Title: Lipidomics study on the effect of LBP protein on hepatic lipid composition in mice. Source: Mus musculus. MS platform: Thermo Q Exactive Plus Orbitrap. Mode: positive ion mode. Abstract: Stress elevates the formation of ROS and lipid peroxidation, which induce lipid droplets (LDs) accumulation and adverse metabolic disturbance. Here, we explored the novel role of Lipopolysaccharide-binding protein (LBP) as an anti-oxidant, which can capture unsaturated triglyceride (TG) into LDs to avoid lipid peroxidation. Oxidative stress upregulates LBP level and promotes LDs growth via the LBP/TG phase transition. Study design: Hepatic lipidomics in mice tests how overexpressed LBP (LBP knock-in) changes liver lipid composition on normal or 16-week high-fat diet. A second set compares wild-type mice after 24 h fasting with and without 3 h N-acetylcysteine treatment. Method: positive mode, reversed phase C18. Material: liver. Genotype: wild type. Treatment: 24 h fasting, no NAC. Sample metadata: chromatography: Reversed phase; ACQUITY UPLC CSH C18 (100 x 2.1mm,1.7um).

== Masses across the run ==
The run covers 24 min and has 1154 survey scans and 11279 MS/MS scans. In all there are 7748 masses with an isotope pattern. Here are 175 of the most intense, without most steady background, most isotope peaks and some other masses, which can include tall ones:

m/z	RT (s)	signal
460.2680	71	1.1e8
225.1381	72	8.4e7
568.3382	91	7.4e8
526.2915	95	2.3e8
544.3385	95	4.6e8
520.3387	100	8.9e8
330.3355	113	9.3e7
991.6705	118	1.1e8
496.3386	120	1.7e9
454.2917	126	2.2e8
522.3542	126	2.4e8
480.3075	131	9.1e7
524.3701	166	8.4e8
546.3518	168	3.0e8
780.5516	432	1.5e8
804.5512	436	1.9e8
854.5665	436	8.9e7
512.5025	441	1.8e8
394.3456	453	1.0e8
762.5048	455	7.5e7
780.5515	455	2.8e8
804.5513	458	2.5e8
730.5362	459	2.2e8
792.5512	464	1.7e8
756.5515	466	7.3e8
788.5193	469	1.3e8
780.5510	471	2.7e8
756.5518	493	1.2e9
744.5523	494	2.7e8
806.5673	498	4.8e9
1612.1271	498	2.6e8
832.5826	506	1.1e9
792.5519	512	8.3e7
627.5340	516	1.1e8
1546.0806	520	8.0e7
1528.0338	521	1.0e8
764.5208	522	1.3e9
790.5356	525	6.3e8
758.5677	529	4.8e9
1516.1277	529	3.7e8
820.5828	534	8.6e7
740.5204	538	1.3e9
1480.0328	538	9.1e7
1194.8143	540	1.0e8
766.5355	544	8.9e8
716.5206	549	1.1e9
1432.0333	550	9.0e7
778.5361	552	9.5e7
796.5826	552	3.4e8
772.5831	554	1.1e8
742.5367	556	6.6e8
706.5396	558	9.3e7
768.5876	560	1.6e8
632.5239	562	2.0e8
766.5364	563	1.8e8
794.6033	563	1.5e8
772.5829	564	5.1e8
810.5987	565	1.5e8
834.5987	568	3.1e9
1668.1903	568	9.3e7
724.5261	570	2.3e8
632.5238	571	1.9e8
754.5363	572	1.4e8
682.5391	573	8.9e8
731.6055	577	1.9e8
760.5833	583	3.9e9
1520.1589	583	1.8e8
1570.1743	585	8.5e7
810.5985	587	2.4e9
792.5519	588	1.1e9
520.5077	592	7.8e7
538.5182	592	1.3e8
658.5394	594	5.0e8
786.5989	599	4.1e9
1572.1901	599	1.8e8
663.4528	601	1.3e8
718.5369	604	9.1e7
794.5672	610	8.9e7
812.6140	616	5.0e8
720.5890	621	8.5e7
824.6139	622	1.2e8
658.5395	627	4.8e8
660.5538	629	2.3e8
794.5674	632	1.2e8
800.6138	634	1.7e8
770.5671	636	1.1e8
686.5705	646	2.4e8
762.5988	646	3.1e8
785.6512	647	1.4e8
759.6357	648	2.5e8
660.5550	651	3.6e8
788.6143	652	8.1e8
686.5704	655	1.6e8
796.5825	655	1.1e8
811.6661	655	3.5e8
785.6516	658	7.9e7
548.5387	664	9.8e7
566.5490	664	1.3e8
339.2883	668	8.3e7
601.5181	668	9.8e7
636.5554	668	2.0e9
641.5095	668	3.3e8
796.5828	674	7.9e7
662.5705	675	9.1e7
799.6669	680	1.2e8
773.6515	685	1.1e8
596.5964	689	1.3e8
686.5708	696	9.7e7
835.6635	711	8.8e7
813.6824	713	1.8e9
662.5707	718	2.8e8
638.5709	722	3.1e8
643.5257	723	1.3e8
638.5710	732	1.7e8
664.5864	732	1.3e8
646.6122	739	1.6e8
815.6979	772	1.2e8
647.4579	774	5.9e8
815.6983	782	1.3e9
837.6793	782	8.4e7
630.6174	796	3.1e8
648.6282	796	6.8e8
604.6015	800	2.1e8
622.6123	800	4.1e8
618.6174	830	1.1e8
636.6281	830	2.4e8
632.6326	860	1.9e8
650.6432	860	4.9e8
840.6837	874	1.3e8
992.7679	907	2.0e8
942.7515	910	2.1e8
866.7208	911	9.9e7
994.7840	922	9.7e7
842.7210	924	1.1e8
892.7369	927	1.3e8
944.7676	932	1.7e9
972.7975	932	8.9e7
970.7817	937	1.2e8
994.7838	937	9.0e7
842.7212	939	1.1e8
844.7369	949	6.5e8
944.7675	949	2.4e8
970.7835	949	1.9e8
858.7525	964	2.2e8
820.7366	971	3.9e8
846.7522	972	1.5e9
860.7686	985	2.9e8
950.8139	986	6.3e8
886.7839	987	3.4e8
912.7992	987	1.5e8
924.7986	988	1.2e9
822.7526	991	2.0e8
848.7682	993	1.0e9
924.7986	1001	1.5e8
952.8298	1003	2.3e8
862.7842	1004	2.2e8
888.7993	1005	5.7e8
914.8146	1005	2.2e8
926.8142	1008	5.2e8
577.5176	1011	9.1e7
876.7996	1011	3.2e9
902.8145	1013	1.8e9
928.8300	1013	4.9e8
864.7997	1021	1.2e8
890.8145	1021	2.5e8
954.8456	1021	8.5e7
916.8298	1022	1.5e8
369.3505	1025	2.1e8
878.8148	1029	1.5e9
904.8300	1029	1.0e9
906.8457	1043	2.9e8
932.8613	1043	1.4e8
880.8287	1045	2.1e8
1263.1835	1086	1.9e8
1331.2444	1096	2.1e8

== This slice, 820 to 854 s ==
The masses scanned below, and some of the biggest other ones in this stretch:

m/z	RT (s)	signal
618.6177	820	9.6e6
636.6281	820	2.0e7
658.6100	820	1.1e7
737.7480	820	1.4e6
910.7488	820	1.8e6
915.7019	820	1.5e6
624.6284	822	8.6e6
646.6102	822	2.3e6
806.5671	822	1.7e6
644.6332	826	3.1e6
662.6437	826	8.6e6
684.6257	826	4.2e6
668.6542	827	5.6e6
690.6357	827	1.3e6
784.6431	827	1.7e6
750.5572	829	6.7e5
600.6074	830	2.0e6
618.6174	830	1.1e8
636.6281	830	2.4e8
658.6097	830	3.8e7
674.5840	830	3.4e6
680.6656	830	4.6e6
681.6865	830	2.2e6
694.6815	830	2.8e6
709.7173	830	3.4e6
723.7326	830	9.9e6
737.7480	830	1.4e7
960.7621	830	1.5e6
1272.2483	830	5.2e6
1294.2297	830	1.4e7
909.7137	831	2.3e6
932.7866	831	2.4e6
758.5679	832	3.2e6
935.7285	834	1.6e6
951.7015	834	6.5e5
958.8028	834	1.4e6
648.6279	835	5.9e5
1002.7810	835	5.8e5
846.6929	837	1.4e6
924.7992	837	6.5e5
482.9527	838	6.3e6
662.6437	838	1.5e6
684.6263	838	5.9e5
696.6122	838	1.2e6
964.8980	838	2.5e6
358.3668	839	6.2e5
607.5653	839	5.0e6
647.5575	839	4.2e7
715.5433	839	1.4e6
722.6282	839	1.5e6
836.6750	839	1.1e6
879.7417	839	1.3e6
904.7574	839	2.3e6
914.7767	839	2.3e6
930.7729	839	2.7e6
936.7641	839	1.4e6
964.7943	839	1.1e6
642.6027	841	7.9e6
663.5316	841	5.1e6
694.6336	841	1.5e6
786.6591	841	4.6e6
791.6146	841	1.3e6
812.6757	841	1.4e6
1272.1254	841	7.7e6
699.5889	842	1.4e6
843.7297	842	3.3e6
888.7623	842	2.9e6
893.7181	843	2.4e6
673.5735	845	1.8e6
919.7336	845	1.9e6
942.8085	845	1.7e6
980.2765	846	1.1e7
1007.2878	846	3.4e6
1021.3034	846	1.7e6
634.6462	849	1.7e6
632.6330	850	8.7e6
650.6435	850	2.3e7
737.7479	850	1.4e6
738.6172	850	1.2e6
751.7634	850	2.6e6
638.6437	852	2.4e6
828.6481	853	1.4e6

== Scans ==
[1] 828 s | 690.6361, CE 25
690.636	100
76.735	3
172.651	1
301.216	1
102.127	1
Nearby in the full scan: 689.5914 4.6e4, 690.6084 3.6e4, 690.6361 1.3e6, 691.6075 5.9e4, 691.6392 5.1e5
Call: Composition C42H85NNaO4+; not identified further. Another ion of the same compound would help confirm this.

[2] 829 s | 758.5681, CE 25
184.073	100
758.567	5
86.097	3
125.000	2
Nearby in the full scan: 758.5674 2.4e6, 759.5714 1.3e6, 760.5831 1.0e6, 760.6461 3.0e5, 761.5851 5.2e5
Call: [M+H]+ of PC 34:2, C42H80NO8P. Confidence 0.99.
Peaks:
  184.073 C5H15NO4P+
  758.567 precursor

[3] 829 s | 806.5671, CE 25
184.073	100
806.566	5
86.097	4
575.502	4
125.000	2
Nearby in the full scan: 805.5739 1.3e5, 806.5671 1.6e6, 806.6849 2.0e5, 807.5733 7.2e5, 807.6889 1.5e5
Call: [M+H]+ of PC 38:6, C46H80NO8P. Confidence 0.96.
Peaks:
  86.097 C5H12N+
  184.073 C5H15NO4P+
  806.566 precursor

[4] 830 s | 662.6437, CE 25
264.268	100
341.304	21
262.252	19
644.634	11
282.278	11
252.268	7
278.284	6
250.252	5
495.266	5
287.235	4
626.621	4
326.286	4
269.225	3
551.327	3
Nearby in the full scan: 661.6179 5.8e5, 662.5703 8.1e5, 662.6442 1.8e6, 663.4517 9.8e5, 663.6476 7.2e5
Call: Level 3: Cer 18:1;O2/25:1 | C43H83NO3 | [M+H]+.
Peaks:
  250.252 C17H32N+
  252.268 C17H34N+
  262.252 C18H32N+
  264.268 C18H34N+
  278.284 C19H36N+
  341.304 C21H41O3+
  644.634 C43H82NO2+ (H2O lost)

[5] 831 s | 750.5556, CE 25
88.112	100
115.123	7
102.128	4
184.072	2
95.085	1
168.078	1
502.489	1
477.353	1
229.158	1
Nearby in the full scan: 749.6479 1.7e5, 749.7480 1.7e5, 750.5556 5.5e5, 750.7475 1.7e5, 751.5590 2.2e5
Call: Small ions: 115.123 C6H15N2+, 88.112 C5H14N+. Formula candidates: C49H72N3O3+, score 0.34. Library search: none.

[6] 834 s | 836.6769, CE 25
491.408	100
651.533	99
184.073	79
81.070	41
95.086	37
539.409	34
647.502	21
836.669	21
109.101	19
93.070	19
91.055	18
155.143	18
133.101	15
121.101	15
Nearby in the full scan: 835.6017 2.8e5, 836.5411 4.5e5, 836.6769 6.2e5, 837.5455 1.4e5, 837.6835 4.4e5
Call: [M+NH4]+ of TG 50:8, C53H86O6 (rule-based lipid annotation).
Peaks:
  81.070 C6H9+
  91.055 C7H7+
  93.070 C7H9+
  95.086 C7H11+
  109.101 C8H13+
  121.101 C9H13+
  133.101 C10H13+
  155.143 C10H19O+
  491.408 C31H55O4+
  539.409 C35H55O4+
  647.502 C43H67O4+
  651.533 C43H71O4+
  836.669 precursor

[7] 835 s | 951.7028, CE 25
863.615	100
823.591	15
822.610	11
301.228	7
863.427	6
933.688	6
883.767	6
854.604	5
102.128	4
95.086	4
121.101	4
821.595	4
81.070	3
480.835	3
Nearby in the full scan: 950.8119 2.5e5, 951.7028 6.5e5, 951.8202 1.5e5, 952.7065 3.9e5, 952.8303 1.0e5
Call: Ion formula probably C57H100KO8+.
Peaks:
  301.228 C19H34K+
  863.615 C52H88KO7+ (C5H12O lost)

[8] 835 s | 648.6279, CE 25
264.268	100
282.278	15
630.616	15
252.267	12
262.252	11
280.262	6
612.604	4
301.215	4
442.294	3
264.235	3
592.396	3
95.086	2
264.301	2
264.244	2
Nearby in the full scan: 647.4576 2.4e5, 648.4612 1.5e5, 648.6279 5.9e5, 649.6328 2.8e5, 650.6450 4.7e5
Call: [M+H]+ of Cer 18:1;O2/24:1, C42H81NO3 (rule-based lipid annotation). Double-bond positions are not determined.
Peaks:
  262.252 C18H32N+
  264.268 C18H34N+
  282.278 C18H36NO+

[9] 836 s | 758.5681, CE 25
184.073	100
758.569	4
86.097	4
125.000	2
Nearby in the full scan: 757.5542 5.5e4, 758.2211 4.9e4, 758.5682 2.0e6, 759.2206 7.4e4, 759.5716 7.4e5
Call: [M+H]+ of PC 34:2, C42H80NO8P. Confidence 0.99.
Peaks:
  184.073 C5H15NO4P+
  758.569 precursor

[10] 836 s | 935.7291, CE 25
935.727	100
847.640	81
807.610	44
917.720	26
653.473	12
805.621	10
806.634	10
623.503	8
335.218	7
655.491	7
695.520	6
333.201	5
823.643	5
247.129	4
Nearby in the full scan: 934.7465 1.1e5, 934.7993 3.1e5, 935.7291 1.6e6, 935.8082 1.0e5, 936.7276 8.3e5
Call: Comes out with scan 7, and the two masses fit one molecule, C57H100O8, as [M+K]+ there and [M+Na]+ here. That would make the ion C57H100NaO8+.
Peaks:
  653.473 C39H66NaO6+
  655.491 C39H68NaO6+
  807.610 C49H84NaO7+
  847.640 C52H88NaO7+ (C5H12O lost)
  917.720 C57H98NaO7+ (H2O lost)
  935.727 precursor

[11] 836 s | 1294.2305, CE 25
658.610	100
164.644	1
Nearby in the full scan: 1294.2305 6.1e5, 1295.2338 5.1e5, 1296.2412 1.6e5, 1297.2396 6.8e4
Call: Composition C82H162N2NaO6+; not identified further. Another ion of the same compound would help confirm this. Much of the strong signal is not assigned to this ion.

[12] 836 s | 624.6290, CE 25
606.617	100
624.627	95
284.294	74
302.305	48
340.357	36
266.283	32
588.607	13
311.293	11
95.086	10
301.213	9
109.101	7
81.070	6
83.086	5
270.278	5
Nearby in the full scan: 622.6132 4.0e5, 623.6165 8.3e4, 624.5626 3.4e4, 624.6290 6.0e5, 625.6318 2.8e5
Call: C40H81NO3, seen as [M+H]+: Cer 40:0;O2. Compound class: ceramide.
Peaks:
  95.086 C7H11+
  109.101 C8H13+
  266.283 C18H36N+
  284.294 C18H38NO+
  302.305 C18H40NO2+
  340.357 C22H46NO+
  588.607 C40H78NO+ (2 H2O lost)
  606.617 C40H80NO2+ (H2O lost)
  624.627 precursor

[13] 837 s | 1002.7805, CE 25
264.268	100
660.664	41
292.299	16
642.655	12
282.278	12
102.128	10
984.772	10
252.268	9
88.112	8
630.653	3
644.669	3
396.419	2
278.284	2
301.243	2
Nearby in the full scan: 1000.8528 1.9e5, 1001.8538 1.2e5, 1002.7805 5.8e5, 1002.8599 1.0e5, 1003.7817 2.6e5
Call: Tentatively the lipid Hex2Cer 44:1;O2 (C56H107NO13, [M+H]+). Confidence 0.59.
Peaks:
  88.112 C5H14N+
  102.128 C6H16N+
  264.268 C18H34N+
  282.278 C18H36NO+
  292.299 C20H38N+
  642.655 C44H84NO+
  660.664 C44H86NO2+
  984.772 C56H106NO12+ (H2O lost)

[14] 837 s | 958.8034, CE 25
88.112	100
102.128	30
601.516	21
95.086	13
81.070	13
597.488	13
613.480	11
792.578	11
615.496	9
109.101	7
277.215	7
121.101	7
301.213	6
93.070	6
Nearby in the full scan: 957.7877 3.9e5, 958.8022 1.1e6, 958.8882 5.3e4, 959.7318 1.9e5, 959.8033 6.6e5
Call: Small ions: 121.101 C9H13+, 109.101 C8H13+, 102.128 C6H16N+, 95.086 C7H11+, 93.070 C7H9+, 88.112 C5H14N+, 81.070 C6H9+. No formula scored well. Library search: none.

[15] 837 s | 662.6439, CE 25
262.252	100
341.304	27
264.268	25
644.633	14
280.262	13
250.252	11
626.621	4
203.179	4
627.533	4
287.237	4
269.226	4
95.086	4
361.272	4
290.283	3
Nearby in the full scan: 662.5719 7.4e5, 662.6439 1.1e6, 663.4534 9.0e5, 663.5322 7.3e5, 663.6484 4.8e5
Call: Tentatively the lipid Cer 43:2;O2 (C43H83NO3, [M+H]+). Confidence 0.65.
Peaks:
  203.179 C15H23+
  250.252 C17H32N+
  262.252 C18H32N+
  264.268 C18H34N+
  287.237 C20H31O+
  341.304 C21H41O3+
  644.633 C43H82NO2+ (H2O lost)

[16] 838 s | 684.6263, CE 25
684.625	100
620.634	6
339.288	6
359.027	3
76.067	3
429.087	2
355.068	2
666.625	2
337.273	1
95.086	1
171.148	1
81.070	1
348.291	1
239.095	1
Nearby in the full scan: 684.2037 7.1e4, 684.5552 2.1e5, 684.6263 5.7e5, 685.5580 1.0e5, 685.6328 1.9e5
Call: Elutes with scan 15, and the two masses fit one molecule, C43H83NO3, as [M+H]+ there and [M+Na]+ here. Tentatively the lipid Cer 43:2;O2 (C43H83NO3, [M+Na]+). Another ion of the same compound would help confirm this. Confidence 0.61.
Peaks:
  81.070 C6H9+
  95.086 C7H11+
  348.291 C22H38NO2+
  620.634 C41H82NO2+ (C2HNaO lost)
  684.625 precursor

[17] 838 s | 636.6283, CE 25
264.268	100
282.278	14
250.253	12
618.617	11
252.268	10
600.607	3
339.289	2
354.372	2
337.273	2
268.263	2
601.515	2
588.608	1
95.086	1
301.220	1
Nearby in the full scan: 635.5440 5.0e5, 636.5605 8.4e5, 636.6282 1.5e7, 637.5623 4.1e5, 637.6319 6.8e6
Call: Lipid: Cer 18:1;O2/23:0 (C41H81NO3, [M+H]+).
Peaks:
  250.253 C17H32N+
  252.268 C17H34N+
  264.268 C18H34N+
  618.617 C41H80NO2+ (H2O lost)

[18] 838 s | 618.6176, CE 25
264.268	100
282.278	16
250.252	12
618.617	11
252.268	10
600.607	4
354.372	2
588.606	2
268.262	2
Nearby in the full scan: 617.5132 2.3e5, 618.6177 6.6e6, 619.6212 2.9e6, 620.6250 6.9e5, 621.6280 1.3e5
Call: Elutes with scan 17, and the two masses fit one molecule, C41H81NO3, as [M+H]+ there and [M+H-H2O]+ here. The ion is then C41H80NO2+.

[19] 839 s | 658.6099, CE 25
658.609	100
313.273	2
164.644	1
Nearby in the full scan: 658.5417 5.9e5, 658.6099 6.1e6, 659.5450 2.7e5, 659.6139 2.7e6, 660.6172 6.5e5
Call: Comes out with scan 17, and the two masses fit one molecule, C41H81NO3, as [M+H]+ there and [M+Na]+ here. [M+Na]+ of Cer 41:1;O2, C41H81NO3. Another ion of the same compound would help confirm this. Confidence 0.93.
Peaks:
  313.273 C19H37O3+
  658.609 precursor

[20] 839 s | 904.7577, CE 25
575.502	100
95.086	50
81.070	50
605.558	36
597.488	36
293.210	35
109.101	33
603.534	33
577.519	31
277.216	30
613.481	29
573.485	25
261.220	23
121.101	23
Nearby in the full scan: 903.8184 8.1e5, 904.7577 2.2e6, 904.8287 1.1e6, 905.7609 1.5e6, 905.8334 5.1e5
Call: Ion formula probably C55H102NO8+.
Peaks:
  81.070 C6H9+
  95.086 C7H11+
  109.101 C8H13+
  121.101 C9H13+
  277.216 C18H29O2+
  293.210 C18H29O3+
  575.502 C37H67O4+
  577.519 C37H69O4+
  603.534 C39H71O4+

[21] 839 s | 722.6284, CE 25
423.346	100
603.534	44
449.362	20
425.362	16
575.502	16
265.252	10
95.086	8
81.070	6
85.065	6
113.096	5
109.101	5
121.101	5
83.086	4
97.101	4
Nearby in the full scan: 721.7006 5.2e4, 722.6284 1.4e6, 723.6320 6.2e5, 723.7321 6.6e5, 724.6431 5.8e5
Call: C44H84NO6+; most likely C44H80O6 as [M+NH4]+. No structure assigned. Confidence 0.97. Likely class: Glycerolipids.
Peaks:
  81.070 C6H9+
  83.086 C6H11+
  85.065 C5H9O+
  95.086 C7H11+
  97.101 C7H13+
  109.101 C8H13+
  113.096 C7H13O+
  121.101 C9H13+
  265.252 C18H33O+
  423.346 C26H47O4+
  425.362 C26H49O4+
  449.362 C28H49O4+
  575.502 C37H67O4+
  603.534 C39H71O4+

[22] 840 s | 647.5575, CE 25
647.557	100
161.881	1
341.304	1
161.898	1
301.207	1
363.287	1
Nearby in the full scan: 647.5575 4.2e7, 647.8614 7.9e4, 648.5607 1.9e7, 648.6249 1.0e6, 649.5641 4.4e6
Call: Composition C39H76NaO5+; not identified further. Another ion of the same compound would help confirm this.

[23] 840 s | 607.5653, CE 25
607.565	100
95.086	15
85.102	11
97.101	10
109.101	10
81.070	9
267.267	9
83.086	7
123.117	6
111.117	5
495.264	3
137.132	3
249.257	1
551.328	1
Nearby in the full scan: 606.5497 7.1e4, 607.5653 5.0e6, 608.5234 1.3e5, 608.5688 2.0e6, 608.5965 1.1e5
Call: Ion formula probably C39H75O4+.
Peaks:
  81.070 C6H9+
  83.086 C6H11+
  85.102 C6H13+
  95.086 C7H11+
  97.101 C7H13+
  109.101 C8H13+
  111.117 C8H15+
  123.117 C9H15+
  137.132 C10H17+
  607.565 precursor

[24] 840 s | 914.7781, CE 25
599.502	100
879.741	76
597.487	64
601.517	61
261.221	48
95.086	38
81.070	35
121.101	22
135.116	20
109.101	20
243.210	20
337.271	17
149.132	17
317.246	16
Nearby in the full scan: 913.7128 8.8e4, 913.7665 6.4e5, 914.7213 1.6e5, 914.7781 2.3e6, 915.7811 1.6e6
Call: C57H104NO7+; most likely C57H100O7 as [M+NH4]+. No structure assigned. Confidence 0.95. Likely class: Glycerolipids.
Peaks:
  81.070 C6H9+
  95.086 C7H11+
  109.101 C8H13+
  121.101 C9H13+
  135.116 C10H15+
  149.132 C11H17+
  261.221 C18H29O+
  597.487 C39H65O4+
  599.502 C39H67O4+
  601.517 C39H69O4+
  879.741 C57H99O6+ (H2O + NH3 lost)

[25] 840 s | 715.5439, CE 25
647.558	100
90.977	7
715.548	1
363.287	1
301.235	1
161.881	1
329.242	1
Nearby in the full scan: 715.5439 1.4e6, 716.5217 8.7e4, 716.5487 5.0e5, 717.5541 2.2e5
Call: Formula candidates: C41H80O5PS+, score 0.13. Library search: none.

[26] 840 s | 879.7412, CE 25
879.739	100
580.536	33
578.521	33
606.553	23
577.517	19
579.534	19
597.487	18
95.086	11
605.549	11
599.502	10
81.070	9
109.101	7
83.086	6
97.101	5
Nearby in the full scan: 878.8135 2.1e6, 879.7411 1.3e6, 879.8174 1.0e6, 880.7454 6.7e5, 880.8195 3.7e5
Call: Small ions: 109.101 C8H13+, 97.101 C7H13+, 95.086 C7H11+, 83.086 C6H11+, 81.070 C6H9+. No formula scored well. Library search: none.

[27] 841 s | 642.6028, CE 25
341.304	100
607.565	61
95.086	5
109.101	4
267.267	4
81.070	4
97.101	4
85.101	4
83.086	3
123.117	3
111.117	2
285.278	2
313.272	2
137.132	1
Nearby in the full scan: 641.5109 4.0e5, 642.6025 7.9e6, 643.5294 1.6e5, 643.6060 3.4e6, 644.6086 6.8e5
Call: Comes out with scan 22, and the two masses fit one molecule, C39H76O5, as [M+Na]+ there and [M+NH4]+ here. DG 18:0_18:0, C39H76O5, [M+NH4]+; diacylglycerol by its class-specific fragments.
Peaks:
  95.086 C7H11+
  109.101 C8H13+
  607.565 C39H75O4+ (H2O + NH3 lost)

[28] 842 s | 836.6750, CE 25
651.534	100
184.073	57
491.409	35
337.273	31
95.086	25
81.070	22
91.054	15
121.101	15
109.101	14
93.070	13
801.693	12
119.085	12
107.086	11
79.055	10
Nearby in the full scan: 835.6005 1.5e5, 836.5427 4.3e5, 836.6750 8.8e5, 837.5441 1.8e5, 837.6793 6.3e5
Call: Small ions: 121.101 C9H13+, 119.085 C9H11+, 109.101 C8H13+, 107.086 C8H11+, 95.086 C7H11+, 93.070 C7H9+, 91.054 C7H7+, 81.070 C6H9+, 79.055 C6H7+. No formula scored well. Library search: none.

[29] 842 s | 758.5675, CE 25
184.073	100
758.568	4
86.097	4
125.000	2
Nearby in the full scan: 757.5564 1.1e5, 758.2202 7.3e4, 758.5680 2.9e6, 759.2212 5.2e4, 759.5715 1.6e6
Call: [M+H]+ of PC 34:2, C42H80NO8P. Confidence 0.99.
Peaks:
  184.073 C5H15NO4P+
  758.568 precursor

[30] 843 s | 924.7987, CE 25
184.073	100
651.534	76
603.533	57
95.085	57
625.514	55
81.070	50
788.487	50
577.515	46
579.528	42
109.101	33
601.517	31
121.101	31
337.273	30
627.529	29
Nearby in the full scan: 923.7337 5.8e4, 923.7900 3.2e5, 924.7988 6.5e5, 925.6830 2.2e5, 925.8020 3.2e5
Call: Level 4: C59H106NO6+.
Peaks:
  81.070 C6H9+
  95.085 C7H11+
  109.101 C8H13+
  121.101 C9H13+
  603.533 C39H71O4+
  651.534 C43H71O4+

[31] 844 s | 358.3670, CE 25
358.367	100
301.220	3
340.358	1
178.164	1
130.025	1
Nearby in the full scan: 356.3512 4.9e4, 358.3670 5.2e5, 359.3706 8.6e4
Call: Ion formula probably C22H48NO2+.

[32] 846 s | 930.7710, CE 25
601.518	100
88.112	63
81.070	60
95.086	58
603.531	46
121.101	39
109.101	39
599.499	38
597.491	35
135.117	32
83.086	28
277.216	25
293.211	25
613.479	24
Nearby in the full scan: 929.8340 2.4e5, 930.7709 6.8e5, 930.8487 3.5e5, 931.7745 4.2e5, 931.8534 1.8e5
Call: Appears at about the same time as scan 7, and the two masses fit one molecule, C57H100O8, as [M+K]+ there and [M+NH4]+ here. The ion is then C57H104NO8+.
Peaks:
  81.070 C6H9+
  83.086 C6H11+
  95.086 C7H11+
  109.101 C8H13+
  121.101 C9H13+
  135.117 C10H15+
  277.216 C18H29O2+
  293.211 C18H29O3+
  597.491 C39H65O4+
  601.518 C39H69O4+

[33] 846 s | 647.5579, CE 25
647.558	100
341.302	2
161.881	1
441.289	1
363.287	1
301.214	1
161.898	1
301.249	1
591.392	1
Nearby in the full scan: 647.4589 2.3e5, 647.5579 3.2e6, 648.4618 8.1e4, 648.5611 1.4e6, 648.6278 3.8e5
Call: Appears at about the same time as scan 27, and together they fit one molecule, C39H76O5, as [M+NH4]+ there and [M+Na]+ here. So this ion is probably C39H76NaO5+.

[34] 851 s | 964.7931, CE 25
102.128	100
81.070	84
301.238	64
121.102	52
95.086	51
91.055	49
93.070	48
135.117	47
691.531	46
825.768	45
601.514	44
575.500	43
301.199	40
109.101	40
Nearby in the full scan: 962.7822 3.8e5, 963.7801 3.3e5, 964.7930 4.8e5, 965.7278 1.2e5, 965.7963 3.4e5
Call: Small ions: 135.117 C10H15+, 109.101 C8H13+, 102.128 C6H16N+, 95.086 C7H11+, 93.070 C7H9+, 91.055 C7H7+, 81.070 C6H9+. No formula scored well. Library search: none.

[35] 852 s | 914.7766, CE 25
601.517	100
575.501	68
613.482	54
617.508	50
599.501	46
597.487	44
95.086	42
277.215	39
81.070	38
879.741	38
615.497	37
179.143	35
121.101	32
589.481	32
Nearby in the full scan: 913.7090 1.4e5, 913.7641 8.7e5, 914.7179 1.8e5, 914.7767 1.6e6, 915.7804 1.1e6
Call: Composition C57H104NO7+; not identified further. Confidence 0.98. Likely class: Glycerolipids.
Peaks:
  81.070 C6H9+
  95.086 C7H11+
  121.101 C9H13+
  179.143 C12H19O+
  597.487 C39H65O4+
  613.482 C39H65O5+
  615.497 C39H67O5+

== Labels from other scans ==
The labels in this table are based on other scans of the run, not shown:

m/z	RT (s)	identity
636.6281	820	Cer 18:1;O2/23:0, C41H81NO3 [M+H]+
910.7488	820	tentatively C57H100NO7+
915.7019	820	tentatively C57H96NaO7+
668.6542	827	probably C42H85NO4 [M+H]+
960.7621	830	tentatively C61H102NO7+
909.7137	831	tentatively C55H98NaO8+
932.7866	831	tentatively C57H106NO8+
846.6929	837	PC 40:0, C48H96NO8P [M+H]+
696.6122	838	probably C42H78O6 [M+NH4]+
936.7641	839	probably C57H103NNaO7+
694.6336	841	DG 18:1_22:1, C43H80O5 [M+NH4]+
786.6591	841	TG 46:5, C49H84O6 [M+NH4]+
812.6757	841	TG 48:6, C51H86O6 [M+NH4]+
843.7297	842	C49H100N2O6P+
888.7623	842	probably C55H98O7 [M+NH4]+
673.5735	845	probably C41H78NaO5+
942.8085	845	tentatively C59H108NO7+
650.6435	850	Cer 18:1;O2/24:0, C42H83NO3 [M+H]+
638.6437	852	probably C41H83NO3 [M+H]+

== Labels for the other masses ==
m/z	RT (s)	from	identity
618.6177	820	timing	probably [M+H-H2O]+ of the molecule that gives 636.6281 (Cer 18:1;O2/23:0)
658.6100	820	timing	probably [M+Na]+ of the molecule that gives 636.6281 (Cer 18:1;O2/23:0)
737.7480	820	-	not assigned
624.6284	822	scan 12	putatively Cer 40:0;O2, C40H81NO3 [M+H]+
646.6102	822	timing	probably [M+Na]+ of the molecule that gives 624.6284 (putatively Cer 40:0;O2)
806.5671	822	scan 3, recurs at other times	PC 38:6, C46H80NO8P [M+H]+ (perhaps background, or a peak's tail)
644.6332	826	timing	probably [M+H-H2O]+ of the molecule that gives 662.6437 (Cer 18:1;O2/25:1)
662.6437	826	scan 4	Cer 18:1;O2/25:1, C43H83NO3 [M+H]+
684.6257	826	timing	probably [M+Na]+ of the molecule that gives 662.6437 (Cer 18:1;O2/25:1)
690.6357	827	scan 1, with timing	probably [M+Na]+ of the molecule that gives 668.6542 (C42H85NO4)
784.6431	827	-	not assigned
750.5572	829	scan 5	not assigned
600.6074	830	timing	probably [M+H-2H2O]+ of the molecule that gives 636.6281 (Cer 18:1;O2/23:0)
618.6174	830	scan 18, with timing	probably [M+H-H2O]+ of the molecule that gives 636.6281 (Cer 18:1;O2/23:0)
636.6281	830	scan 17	Cer 18:1;O2/23:0, C41H81NO3 [M+H]+
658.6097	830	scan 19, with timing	probably [M+Na]+ of the molecule that gives 636.6281 (Cer 18:1;O2/23:0)
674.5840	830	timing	probably [M+K]+ of the molecule that gives 636.6281 (Cer 18:1;O2/23:0)
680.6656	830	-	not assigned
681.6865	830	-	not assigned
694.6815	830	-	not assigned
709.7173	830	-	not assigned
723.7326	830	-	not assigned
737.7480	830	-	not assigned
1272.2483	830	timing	probably [2M+H]+ of the molecule that gives 636.6281 (Cer 18:1;O2/23:0)
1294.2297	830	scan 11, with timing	probably [2M+Na]+ of the molecule that gives 636.6281 (Cer 18:1;O2/23:0)
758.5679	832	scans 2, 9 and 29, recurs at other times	PC 34:2, C42H80NO8P [M+H]+ (perhaps background, or a peak's tail)
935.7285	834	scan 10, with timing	probably [M+Na]+ of the molecule that gives 951.7015 (tentatively C57H100O8)
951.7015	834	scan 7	tentatively C57H100KO8+, which with 935.7285 and 930.7729 fits [M+K]+ of C57H100O8
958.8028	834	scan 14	not assigned
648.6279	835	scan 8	Cer 18:1;O2/24:1, C42H81NO3 [M+H]+
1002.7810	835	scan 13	tentatively Hex2Cer 44:1;O2, C56H107NO13 [M+H]+
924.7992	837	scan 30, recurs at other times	C59H106NO6+ (perhaps background, or a peak's tail)
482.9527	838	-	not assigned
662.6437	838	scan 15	tentatively Cer 43:2;O2, C43H83NO3 [M+H]+
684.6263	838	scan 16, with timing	probably [M+Na]+ of the molecule that gives 662.6437 (tentatively Cer 43:2;O2)
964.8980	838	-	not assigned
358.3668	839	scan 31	tentatively C22H48NO2+
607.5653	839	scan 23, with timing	probably [M+H-H2O]+ of the molecule that gives 642.6027 (DG 18:0_18:0)
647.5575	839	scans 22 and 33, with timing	probably [M+Na]+ of the molecule that gives 642.6027 (DG 18:0_18:0)
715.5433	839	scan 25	not assigned
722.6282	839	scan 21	probably C44H80O6 [M+NH4]+
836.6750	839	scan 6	TG 50:8, C53H86O6 [M+NH4]+
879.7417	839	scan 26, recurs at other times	not assigned (perhaps background, or a peak's tail)
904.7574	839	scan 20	tentatively C55H102NO8+
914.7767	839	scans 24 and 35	probably C57H100O7 [M+NH4]+
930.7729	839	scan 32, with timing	probably [M+NH4]+ of the molecule that gives 951.7015 (tentatively C57H100O8)
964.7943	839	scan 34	not assigned
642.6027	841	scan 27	DG 18:0_18:0, C39H76O5 [M+NH4]+
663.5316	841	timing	probably [M+K]+ of the molecule that gives 642.6027 (DG 18:0_18:0)
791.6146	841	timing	probably [M+Na]+ of the molecule that gives 786.6591 (TG 46:5)
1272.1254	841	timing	probably [2M+Na]+ of the molecule that gives 642.6027 (DG 18:0_18:0)
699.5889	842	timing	probably [M+Na]+ of the molecule that gives 694.6336 (DG 18:1_22:1)
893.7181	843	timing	probably [M+Na]+ of the molecule that gives 888.7623 (C55H98O7)
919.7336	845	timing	probably [M+Na]+ of the molecule that gives 914.7767 (C57H100O7)
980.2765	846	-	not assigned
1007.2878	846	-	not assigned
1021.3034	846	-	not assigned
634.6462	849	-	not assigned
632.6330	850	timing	probably [M+H-H2O]+ of the molecule that gives 650.6435 (Cer 18:1;O2/24:0)
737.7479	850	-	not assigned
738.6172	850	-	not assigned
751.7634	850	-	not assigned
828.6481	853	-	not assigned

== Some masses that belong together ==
- At 820 s, 3 masses probably come from one molecule, Cer 18:1;O2/23:0 (C41H81NO3): 636.6281 [M+H]+, 658.6100 [M+Na]+ and 618.6177 [M+H-H2O]+.
- At 822 s, 2 masses probably come from one molecule, putatively Cer 40:0;O2 (C40H81NO3): 624.6284 [M+H]+ and 646.6102 [M+Na]+.
- At 826 s, 3 masses probably come from one molecule, Cer 18:1;O2/25:1 (C43H83NO3): 662.6437 [M+H]+, 684.6257 [M+Na]+ and 644.6332 [M+H-H2O]+.
- At 827 s, 2 masses probably come from one molecule, C42H85NO4: 668.6542 [M+H]+ and 690.6357 [M+Na]+.
- At 830 s, 7 masses probably come from one molecule, Cer 18:1;O2/23:0 (C41H81NO3): 636.6281 [M+H]+, 658.6097 [M+Na]+, 674.5840 [M+K]+, 618.6174 [M+H-H2O]+, 600.6074 [M+H-2H2O]+, 1272.2483 [2M+H]+ and 1294.2297 [2M+Na]+.
- At 834 s, 3 masses probably come from one molecule, C57H100O8: 951.7015 [M+K]+, 935.7285 [M+Na]+ and 930.7729 [M+NH4]+.
- At 838 s, 2 masses probably come from one molecule, tentatively Cer 43:2;O2 (C43H83NO3): 662.6437 [M+H]+ and 684.6263 [M+Na]+.
- At 839 s, 2 masses probably come from one molecule, C57H100O7: 914.7767 [M+NH4]+ and 919.7336 [M+Na]+.
- At 841 s, 5 masses probably come from one molecule, DG 18:0_18:0 (C39H76O5): 642.6027 [M+NH4]+, 647.5575 [M+Na]+, 663.5316 [M+K]+, 607.5653 [M+H-H2O]+ and 1272.1254 [2M+Na]+.
- At 841 s, 2 masses probably come from one molecule, TG 46:5 (C49H84O6): 786.6591 [M+NH4]+ and 791.6146 [M+Na]+.
- At 841 s, 2 masses probably come from one molecule, DG 18:1_22:1 (C43H80O5): 694.6336 [M+NH4]+ and 699.5889 [M+Na]+.
- At 842 s, 2 masses probably come from one molecule, C55H98O7: 888.7623 [M+NH4]+ and 893.7181 [M+Na]+.
- At 850 s, 2 masses probably come from one molecule, Cer 18:1;O2/24:0 (C42H83NO3): 650.6435 [M+H]+ and 632.6330 [M+H-H2O]+.